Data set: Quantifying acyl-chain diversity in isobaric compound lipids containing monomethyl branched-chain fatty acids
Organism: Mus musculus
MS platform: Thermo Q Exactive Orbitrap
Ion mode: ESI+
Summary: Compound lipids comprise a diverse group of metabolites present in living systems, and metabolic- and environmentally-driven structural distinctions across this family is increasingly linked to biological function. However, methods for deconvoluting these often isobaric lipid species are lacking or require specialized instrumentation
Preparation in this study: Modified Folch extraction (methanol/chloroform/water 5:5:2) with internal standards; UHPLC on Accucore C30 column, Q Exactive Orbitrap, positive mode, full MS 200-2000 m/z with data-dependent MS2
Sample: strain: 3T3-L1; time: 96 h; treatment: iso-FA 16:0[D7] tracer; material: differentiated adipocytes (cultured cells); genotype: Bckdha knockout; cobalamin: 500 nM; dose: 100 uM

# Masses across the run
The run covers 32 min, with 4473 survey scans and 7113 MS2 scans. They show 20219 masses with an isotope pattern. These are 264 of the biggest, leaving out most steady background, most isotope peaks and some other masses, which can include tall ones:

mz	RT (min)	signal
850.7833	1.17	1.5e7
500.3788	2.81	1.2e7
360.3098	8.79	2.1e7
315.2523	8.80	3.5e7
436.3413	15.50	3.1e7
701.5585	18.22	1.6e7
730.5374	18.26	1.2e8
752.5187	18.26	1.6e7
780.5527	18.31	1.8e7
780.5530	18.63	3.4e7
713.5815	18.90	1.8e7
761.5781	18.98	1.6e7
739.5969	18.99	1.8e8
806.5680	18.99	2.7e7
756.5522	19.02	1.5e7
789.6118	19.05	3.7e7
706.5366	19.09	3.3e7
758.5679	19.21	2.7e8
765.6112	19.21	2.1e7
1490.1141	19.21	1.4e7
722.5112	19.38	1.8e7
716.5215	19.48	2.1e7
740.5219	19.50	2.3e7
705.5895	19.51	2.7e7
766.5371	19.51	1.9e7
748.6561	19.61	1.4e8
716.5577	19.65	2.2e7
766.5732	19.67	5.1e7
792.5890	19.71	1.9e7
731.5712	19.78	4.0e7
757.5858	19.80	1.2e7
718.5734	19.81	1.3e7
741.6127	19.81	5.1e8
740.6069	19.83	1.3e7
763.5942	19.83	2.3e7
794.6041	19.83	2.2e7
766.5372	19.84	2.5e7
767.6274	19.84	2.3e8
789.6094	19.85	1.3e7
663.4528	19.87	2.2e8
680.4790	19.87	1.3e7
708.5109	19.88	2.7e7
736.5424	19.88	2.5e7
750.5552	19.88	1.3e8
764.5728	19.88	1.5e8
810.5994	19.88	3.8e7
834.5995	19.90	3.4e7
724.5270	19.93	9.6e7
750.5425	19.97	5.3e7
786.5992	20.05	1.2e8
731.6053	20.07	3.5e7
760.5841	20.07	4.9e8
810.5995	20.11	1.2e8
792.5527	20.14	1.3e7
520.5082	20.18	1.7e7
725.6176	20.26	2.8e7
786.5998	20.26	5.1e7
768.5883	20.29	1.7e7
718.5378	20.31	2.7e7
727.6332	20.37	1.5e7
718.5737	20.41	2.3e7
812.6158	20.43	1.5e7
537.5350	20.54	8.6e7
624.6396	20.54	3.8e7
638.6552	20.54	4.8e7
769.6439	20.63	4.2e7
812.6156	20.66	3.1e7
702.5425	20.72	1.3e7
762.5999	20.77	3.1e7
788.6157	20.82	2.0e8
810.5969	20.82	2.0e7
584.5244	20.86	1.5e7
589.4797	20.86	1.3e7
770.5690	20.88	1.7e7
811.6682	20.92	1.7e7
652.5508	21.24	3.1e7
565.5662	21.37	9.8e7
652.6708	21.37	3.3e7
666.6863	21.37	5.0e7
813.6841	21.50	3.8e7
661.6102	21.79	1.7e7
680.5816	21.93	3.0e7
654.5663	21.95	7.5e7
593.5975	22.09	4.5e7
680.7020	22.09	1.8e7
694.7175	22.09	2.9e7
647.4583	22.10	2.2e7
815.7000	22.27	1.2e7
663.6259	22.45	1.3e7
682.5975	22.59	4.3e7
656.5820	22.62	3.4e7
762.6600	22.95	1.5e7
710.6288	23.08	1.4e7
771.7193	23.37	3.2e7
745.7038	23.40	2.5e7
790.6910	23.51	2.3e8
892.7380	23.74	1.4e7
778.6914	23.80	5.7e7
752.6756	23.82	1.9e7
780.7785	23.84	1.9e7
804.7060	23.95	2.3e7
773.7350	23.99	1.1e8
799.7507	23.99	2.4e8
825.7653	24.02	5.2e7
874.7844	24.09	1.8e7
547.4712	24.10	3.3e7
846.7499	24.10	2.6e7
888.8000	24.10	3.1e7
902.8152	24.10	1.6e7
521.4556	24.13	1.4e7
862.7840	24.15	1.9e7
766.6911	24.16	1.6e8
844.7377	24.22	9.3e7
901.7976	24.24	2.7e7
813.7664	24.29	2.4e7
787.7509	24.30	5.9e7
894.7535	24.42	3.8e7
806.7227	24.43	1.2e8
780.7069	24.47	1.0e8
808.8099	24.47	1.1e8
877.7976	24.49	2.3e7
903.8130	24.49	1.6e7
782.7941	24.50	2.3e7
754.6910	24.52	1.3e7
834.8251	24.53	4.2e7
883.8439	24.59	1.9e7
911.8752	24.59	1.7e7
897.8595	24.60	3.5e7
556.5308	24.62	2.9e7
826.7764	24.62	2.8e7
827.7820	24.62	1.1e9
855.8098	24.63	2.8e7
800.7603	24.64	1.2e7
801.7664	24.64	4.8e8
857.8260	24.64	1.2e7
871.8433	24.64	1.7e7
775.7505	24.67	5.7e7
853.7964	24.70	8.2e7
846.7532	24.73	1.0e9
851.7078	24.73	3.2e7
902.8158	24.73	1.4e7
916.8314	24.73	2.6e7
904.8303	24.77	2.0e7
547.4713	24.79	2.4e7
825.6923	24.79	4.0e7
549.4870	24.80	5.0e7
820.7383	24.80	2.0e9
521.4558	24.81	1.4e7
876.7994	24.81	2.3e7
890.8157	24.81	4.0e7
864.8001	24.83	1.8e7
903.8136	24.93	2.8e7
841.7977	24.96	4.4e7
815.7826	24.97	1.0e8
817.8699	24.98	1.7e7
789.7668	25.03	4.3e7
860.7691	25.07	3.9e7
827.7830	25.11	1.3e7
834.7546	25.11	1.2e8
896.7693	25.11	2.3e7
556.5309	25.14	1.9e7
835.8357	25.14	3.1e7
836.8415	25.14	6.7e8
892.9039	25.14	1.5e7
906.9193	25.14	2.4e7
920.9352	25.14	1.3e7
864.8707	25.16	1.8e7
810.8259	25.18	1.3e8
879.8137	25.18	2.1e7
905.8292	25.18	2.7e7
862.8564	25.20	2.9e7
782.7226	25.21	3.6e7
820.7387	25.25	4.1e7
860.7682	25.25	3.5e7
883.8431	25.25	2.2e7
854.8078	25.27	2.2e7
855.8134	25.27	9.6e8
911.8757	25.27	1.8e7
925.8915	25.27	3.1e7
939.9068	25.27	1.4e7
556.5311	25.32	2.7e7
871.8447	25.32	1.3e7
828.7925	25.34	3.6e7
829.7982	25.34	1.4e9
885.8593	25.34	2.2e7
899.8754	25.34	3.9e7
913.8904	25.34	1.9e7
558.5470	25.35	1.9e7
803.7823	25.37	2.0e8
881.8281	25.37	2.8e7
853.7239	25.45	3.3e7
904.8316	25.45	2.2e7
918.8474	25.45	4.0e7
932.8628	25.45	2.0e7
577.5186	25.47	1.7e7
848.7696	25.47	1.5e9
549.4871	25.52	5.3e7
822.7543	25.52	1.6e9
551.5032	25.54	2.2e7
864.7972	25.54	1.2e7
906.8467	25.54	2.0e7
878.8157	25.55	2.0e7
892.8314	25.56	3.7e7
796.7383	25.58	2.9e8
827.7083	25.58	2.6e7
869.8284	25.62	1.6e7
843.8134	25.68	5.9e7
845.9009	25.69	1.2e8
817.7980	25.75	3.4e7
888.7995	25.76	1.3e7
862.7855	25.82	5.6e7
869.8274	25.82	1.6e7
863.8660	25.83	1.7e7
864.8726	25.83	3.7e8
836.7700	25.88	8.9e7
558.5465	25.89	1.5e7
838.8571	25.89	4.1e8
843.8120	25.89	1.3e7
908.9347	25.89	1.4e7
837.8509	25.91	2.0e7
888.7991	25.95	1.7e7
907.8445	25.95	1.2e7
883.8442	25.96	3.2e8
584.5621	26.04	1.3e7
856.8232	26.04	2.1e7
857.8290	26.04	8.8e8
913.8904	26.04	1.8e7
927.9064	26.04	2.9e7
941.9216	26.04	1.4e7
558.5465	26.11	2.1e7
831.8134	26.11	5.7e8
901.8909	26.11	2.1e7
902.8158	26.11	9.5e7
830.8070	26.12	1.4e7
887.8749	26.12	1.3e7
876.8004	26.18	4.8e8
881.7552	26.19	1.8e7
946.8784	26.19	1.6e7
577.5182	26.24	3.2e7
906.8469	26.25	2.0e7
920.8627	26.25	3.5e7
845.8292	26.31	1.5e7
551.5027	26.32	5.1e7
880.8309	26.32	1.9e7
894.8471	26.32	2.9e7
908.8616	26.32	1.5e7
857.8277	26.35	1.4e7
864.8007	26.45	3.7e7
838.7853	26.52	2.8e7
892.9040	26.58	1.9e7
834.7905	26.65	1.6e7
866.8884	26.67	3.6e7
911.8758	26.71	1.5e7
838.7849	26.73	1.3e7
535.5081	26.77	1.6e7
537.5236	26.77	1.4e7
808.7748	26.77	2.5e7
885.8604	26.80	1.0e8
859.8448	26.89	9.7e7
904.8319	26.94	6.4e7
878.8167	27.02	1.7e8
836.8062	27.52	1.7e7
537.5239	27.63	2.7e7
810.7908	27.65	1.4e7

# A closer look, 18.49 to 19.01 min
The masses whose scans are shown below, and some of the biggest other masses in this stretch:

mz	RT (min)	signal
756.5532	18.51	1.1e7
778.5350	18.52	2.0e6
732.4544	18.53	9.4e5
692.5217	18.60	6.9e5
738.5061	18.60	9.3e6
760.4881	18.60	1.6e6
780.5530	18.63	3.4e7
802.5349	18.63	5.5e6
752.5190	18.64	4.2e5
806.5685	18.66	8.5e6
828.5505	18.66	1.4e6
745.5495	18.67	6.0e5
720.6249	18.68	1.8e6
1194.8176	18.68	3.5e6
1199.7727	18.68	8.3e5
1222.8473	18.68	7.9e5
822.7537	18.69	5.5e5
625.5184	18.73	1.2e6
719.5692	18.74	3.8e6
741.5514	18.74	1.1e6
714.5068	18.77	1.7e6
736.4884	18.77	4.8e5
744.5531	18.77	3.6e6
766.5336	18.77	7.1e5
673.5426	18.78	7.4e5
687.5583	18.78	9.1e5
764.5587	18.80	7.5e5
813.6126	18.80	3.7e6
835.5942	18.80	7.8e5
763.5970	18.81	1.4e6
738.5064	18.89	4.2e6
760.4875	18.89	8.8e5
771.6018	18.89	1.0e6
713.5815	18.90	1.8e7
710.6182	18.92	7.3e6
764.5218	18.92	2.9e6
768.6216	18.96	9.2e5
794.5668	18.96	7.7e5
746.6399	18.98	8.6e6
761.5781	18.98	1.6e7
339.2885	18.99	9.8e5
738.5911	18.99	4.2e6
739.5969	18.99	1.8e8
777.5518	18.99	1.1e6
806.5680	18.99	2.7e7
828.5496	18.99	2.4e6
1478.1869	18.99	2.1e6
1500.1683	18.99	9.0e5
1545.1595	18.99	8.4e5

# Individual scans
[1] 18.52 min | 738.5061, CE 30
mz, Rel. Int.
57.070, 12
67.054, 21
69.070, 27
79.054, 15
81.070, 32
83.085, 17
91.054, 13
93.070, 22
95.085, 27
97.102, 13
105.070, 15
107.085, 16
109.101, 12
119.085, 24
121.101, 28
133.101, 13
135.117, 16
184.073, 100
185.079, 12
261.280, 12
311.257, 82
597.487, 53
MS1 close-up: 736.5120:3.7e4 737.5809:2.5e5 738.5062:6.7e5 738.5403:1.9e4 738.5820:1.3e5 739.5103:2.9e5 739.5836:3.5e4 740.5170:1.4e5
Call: The ion is C41H73NO8P+. Class: Glycerophospholipids.
Fragment ions: 597.487 = C39H65O4+ | 311.257 = C19H35O3+ | 184.073 = C5H15NO4P+ | 135.117 = C10H15+ | 133.101 = C10H13+ | 121.101 = C9H13+ | 119.085 = C9H11+ | 109.101 = C8H13+ | 107.085 = C8H11+ | 105.070 = C8H9+ | 97.102 = C7H13+ | 95.085 = C7H11+ | 93.070 = C7H9+ | 91.054 = C7H7+ | 83.085 = C6H11+ | 81.070 = C6H9+ | 79.054 = C6H7+ | 69.070 = C5H9+ | 67.054 = C5H7+ | 57.070 = C4H9+

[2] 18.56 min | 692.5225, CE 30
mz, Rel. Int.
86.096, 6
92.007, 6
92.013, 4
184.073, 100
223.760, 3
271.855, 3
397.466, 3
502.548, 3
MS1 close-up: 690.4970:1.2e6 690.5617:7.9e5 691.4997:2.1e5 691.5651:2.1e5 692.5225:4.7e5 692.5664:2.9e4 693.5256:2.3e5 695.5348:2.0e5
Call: phosphatidylcholine; PC 29:0; C37H74NO8P; [M+H]+.
Fragment ions: 184.073 = C5H15NO4P+ | 86.096 = C5H12N+

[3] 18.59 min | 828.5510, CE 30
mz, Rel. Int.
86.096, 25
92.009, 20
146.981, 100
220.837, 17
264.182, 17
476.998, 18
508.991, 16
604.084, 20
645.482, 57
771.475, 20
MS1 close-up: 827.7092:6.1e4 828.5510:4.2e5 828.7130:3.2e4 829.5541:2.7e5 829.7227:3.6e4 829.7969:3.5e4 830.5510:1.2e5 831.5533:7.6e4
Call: Likely the lipid PC 38:6 (C46H80NO8P, [M+Na]+). A better scan would help confirm this.
Fragment ions: 146.981 = C2H5NaO4P+ | 86.096 = C5H12N+

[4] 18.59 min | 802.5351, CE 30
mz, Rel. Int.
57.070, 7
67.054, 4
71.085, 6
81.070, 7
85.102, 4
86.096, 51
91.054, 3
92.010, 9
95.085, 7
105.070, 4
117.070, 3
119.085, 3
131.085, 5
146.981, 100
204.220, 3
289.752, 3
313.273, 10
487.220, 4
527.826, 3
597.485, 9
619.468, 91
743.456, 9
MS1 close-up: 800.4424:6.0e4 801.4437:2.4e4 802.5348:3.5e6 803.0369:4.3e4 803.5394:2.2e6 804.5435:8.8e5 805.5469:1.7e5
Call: C44H78NNaO8P+; most likely C44H78NO8P as [M+Na]+. No structure assigned. Class: Glycerophospholipids.
Fragment ions: 313.273 = C19H37O3+ | 146.981 = C2H5NaO4P+ | 131.085 = C10H11+ | 95.085 = C7H11+ | 92.010 = C3H3NNaO+ | 86.096 = C5H12N+ | 81.070 = C6H9+ | 71.085 = C5H11+ | 57.070 = C4H9+

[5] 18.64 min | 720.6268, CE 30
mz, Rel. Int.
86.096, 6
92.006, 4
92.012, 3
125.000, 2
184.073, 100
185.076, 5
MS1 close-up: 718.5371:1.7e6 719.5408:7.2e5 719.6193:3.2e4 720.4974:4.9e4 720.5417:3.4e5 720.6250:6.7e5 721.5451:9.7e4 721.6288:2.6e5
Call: Ranked ion formulas (unconfirmed): C41H87NO6P+ 0.55. If right, neutral C41H86NO6P, [M+H]+. Under C41H87NO6P+: fragments: 184.073 C5H15NO4P+, 86.096 C5H12N+.

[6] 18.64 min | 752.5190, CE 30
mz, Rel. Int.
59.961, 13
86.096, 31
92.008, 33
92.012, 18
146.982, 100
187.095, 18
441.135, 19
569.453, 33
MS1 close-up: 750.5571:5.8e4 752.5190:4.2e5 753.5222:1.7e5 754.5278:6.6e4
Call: C40H76NNaO8P+; most likely C40H76NO8P as [M+Na]+. No structure assigned. Class: Glycerophospholipids.
Fragment ions: 187.095 = C9H15O4+ | 146.982 = C2H5NaO4P+ | 86.096 = C5H12N+

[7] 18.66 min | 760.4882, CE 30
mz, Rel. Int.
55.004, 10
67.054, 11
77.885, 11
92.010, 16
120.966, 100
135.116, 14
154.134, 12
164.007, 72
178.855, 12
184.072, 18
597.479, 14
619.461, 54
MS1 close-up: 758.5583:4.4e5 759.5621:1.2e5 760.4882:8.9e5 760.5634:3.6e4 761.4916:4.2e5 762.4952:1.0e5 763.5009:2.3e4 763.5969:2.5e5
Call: The ion is C41H72NNaO8P+. Class: Glycerophospholipids.
Fragment ions: 184.072 = C10H11NNaO+ | 164.007 = C2H8NNaO4P+ | 135.116 = C10H15+ | 92.010 = C3H3NNaO+ | 67.054 = C5H7+

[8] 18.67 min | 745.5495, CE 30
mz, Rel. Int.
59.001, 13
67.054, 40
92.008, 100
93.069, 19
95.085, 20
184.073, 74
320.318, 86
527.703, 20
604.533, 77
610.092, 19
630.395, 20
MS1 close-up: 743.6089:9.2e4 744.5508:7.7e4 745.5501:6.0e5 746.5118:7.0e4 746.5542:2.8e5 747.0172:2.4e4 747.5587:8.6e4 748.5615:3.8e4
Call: By mass alone: 95.085 C7H11+, 93.069 C7H9+, 67.054 C5H7+.

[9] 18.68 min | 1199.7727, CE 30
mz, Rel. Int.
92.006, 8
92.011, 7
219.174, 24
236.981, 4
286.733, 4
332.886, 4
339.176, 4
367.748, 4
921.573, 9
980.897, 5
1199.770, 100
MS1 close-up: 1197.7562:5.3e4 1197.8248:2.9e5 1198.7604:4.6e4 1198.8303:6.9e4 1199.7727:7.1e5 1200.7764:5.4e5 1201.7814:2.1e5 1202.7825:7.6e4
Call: Tentatively Antioxidant 1010, CC(C)(C)c1cc(CCC(=O)OCC(COC(=O)CCc2cc(C(C)(C)C)c(O)c(C(C)(C)C)c2)(COC(=O)CCc2cc(C(C)(C)C)c(O)c(C(C)(C)C)c2)COC(=O)CCc2cc(C(C)(C)C)c(O)c(C(C)(C)C)c2)cc(C(C)(C)C)c1O (C73H108O12, [M+Na]+).

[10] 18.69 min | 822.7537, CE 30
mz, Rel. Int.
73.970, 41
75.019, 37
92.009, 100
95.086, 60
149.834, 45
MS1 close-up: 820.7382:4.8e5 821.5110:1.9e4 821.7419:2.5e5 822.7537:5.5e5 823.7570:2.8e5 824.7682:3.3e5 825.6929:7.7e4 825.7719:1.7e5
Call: Best ion formula, uncertain: C51H100NO6+. Some main peaks are unassigned, so the spectrum may be mixed.

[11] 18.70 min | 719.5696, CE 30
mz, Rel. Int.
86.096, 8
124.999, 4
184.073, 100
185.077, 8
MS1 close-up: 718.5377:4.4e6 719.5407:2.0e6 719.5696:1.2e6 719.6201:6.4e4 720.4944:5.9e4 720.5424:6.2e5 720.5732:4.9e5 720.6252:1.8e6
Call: C39H80N2O7P+; most likely C39H79N2O7P as [M+H]+. No structure assigned.
Fragment ions: 184.073 = C5H15NO4P+ | 124.999 = C2H6O4P+ | 86.096 = C5H12N+

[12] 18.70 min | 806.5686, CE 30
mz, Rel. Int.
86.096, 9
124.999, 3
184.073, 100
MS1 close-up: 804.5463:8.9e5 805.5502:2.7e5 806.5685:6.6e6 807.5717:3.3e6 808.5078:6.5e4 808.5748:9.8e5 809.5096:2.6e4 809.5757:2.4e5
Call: Appears at about the same time as scan 3, and together they fit one molecule, C46H80NO8P, as [M+Na]+ there and [M+H]+ here. [M+H]+ of PC 38:6, C46H80NO8P.
Fragment ions: 184.073 = C5H15NO4P+ | 86.096 = C5H12N+

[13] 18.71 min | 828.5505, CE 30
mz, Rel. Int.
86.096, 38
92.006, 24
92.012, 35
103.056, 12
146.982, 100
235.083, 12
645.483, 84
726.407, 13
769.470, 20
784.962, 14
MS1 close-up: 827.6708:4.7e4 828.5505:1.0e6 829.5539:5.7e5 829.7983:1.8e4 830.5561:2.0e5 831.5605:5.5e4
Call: Likely the lipid PC 38:6 (C46H80NO8P, [M+Na]+). A better scan would help confirm this.
Fragment ions: 235.083 = C12H13NO4+• | 146.982 = C2H5NaO4P+ | 86.096 = C5H12N+

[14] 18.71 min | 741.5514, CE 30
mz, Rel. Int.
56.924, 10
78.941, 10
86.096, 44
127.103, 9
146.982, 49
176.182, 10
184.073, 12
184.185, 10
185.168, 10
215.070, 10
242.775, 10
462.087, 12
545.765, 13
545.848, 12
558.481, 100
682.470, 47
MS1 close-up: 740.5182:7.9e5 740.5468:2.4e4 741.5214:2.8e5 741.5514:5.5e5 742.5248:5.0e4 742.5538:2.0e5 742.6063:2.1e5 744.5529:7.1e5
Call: Elutes with scan 11, and the two masses fit one molecule, C39H79N2O7P, as [M+H]+ there and [M+Na]+ here. That would make the ion C39H79N2NaO7P+.

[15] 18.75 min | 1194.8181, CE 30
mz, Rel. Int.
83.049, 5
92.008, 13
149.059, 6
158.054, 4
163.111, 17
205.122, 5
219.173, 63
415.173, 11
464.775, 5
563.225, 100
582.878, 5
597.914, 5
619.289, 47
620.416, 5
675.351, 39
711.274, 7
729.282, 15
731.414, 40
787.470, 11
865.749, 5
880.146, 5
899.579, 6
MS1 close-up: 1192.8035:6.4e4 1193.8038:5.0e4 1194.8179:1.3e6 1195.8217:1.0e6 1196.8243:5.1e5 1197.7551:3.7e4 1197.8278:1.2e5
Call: Appears at about the same time as scan 9, and the two masses fit one molecule, C73H108O12, as [M+Na]+ there and [M+NH4]+ here. That would make the ion C73H112NO12+.

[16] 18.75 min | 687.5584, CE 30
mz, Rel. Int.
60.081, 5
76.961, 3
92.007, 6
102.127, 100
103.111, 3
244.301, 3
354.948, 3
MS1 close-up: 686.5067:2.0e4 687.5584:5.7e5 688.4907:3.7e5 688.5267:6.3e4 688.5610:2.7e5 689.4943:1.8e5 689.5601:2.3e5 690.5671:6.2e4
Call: Likely the lipid HexCer 33:1;O2 (C39H75NO8, [M+H]+). What was isolated is the M+1 isotope of that ion.

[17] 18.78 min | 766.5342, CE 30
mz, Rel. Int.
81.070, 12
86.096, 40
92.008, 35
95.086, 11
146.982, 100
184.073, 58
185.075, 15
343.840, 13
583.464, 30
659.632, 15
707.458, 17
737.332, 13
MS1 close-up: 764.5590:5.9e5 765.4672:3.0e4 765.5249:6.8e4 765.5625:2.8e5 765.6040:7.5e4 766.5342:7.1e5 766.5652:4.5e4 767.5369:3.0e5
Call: C41H78NNaO8P+; most likely C41H78NO8P as [M+Na]+. No structure assigned. Class: Glycerophospholipids.
Fragment ions: 707.458 = C38H69NaO8P+ (C3H9N lost) | 146.982 = C2H5NaO4P+ | 95.086 = C7H11+ | 86.096 = C5H12N+ | 81.070 = C6H9+

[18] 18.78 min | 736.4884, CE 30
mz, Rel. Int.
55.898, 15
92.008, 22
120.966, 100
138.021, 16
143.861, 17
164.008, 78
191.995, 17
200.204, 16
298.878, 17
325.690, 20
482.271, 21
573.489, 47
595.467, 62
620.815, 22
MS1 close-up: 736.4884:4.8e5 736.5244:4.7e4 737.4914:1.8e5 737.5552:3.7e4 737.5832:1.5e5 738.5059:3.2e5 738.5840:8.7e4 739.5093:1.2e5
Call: The ion is C39H72NNaO8P+.

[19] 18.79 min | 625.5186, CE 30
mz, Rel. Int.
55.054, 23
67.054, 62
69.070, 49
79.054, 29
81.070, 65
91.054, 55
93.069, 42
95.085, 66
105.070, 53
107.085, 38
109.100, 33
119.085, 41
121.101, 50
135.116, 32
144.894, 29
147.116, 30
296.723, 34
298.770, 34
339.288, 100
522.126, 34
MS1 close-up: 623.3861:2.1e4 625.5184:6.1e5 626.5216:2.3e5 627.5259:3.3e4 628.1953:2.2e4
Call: C41H69O4+; most likely C41H70O5 as [M+H-H2O]+. No structure assigned. Class: Glycerolipids.
Fragment ions: 339.288 = C21H39O3+ | 147.116 = C11H15+ | 135.116 = C10H15+ | 121.101 = C9H13+ | 119.085 = C9H11+ | 107.085 = C8H11+ | 105.070 = C8H9+ | 95.085 = C7H11+ | 93.069 = C7H9+ | 91.054 = C7H7+ | 81.070 = C6H9+ | 79.054 = C6H7+ | 69.070 = C5H9+ | 67.054 = C5H7+ | 55.054 = C4H7+

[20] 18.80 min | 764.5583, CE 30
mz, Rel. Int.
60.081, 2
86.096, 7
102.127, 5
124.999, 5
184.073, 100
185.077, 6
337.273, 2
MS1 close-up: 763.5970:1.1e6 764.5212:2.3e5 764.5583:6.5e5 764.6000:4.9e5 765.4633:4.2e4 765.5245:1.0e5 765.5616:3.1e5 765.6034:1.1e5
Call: Likely the lipid PC O-36:6 (C44H78NO7P, [M+H]+). The spectrum may be mixed.
Fragment ions: 184.073 = C5H15NO4P+ | 124.999 = C2H6O4P+ | 102.127 = C6H16N+ | 86.096 = C5H12N+

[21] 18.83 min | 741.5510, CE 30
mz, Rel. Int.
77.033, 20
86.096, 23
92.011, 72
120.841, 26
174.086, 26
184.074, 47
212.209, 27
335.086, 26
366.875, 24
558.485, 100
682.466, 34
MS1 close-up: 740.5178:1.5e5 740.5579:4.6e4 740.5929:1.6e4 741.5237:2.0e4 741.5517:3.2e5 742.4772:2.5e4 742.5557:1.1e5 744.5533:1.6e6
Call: Comes out with scan 11, and the two masses fit one molecule, C39H79N2O7P, as [M+H]+ there and [M+Na]+ here. So this ion is probably C39H79N2NaO7P+.
Fragment ions: 92.011 = C3H3NNaO+ | 86.096 = C5H12N+

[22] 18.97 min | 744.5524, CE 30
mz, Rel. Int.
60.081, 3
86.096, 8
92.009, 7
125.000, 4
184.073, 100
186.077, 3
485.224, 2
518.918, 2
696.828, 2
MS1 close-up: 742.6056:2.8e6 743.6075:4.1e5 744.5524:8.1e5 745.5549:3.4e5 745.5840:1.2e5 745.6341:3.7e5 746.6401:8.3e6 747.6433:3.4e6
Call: The ion is C41H79NO8P+. Class: Glycerophospholipids.
Fragment ions: 184.073 = C5H15NO4P+ | 86.096 = C5H12N+

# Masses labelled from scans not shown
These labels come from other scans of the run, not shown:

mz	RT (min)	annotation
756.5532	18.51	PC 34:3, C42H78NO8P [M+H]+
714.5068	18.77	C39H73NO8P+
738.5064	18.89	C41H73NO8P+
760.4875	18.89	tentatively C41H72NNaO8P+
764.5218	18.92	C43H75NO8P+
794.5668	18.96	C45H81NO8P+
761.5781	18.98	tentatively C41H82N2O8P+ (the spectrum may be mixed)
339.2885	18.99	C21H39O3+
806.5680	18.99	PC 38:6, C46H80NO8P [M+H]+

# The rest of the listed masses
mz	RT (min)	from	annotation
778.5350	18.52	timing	probably [M+Na]+ of the molecule that gives 756.5532 (PC 34:3)
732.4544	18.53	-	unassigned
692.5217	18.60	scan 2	PC 29:0, C37H74NO8P [M+H]+
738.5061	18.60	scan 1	C41H73NO8P+
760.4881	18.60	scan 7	C41H72NNaO8P+
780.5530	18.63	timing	probably [M+H]+ of the molecule that gives 802.5349 (C44H78NO8P)
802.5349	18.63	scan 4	probably C44H78NO8P [M+Na]+
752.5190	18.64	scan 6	probably C40H76NO8P [M+Na]+
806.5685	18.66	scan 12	PC 38:6, C46H80NO8P [M+H]+
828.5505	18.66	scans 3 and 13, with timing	probably [M+Na]+ of the molecule that gives 806.5685 (PC 38:6)
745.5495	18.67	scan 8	unassigned
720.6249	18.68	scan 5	unassigned
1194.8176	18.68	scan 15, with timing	probably [M+NH4]+ of the molecule that gives 1199.7727 (tentatively Antioxidant 1010), usually a lab contaminant
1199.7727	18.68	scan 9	tentatively Antioxidant 1010, C73H108O12 [M+Na]+, usually a lab contaminant
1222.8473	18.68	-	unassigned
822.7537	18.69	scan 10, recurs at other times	tentatively C51H100NO6+ (the spectrum may be mixed) (perhaps background, or a peak's tail)
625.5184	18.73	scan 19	probably C41H70O5 [M+H-H2O]+
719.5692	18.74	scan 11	probably C39H79N2O7P [M+H]+
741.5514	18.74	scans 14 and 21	tentatively C39H79N2NaO7P+
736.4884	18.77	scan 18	probably C39H72NNaO8P+
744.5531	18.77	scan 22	C41H79NO8P+
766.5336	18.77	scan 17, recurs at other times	probably C41H78NO8P [M+Na]+ (perhaps background, or a peak's tail)
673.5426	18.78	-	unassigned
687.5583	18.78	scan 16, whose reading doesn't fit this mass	unassigned
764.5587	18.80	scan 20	likely PC O-36:6, C44H78NO7P [M+H]+ (the spectrum may be mixed)
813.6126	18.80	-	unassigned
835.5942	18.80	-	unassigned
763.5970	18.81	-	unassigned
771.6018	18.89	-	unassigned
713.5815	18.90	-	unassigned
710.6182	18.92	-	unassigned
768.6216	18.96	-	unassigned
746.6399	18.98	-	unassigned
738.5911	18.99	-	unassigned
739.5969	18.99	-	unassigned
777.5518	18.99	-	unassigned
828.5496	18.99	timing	probably [M+Na]+ of the molecule that gives 806.5680 (PC 38:6)
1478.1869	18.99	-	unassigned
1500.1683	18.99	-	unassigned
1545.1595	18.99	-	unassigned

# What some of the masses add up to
- At 18.51 min, 2 masses probably come from one molecule, PC 34:3 (C42H78NO8P): 756.5532 [M+H]+ and 778.5350 [M+Na]+.
- At 18.63 min, 2 masses probably come from one molecule, C44H78NO8P: 802.5349 [M+Na]+ and 780.5530 [M+H]+.
- At 18.66 min, 2 masses probably come from one molecule, PC 38:6 (C46H80NO8P): 806.5685 [M+H]+ and 828.5505 [M+Na]+.
- At 18.68 min, 2 masses probably come from one molecule, tentatively Antioxidant 1010 (C73H108O12), usually a lab contaminant: 1199.7727 [M+Na]+ and 1194.8176 [M+NH4]+.
- At 18.99 min, 2 masses probably come from one molecule, PC 38:6 (C46H80NO8P): 806.5680 [M+H]+ and 828.5496 [M+Na]+.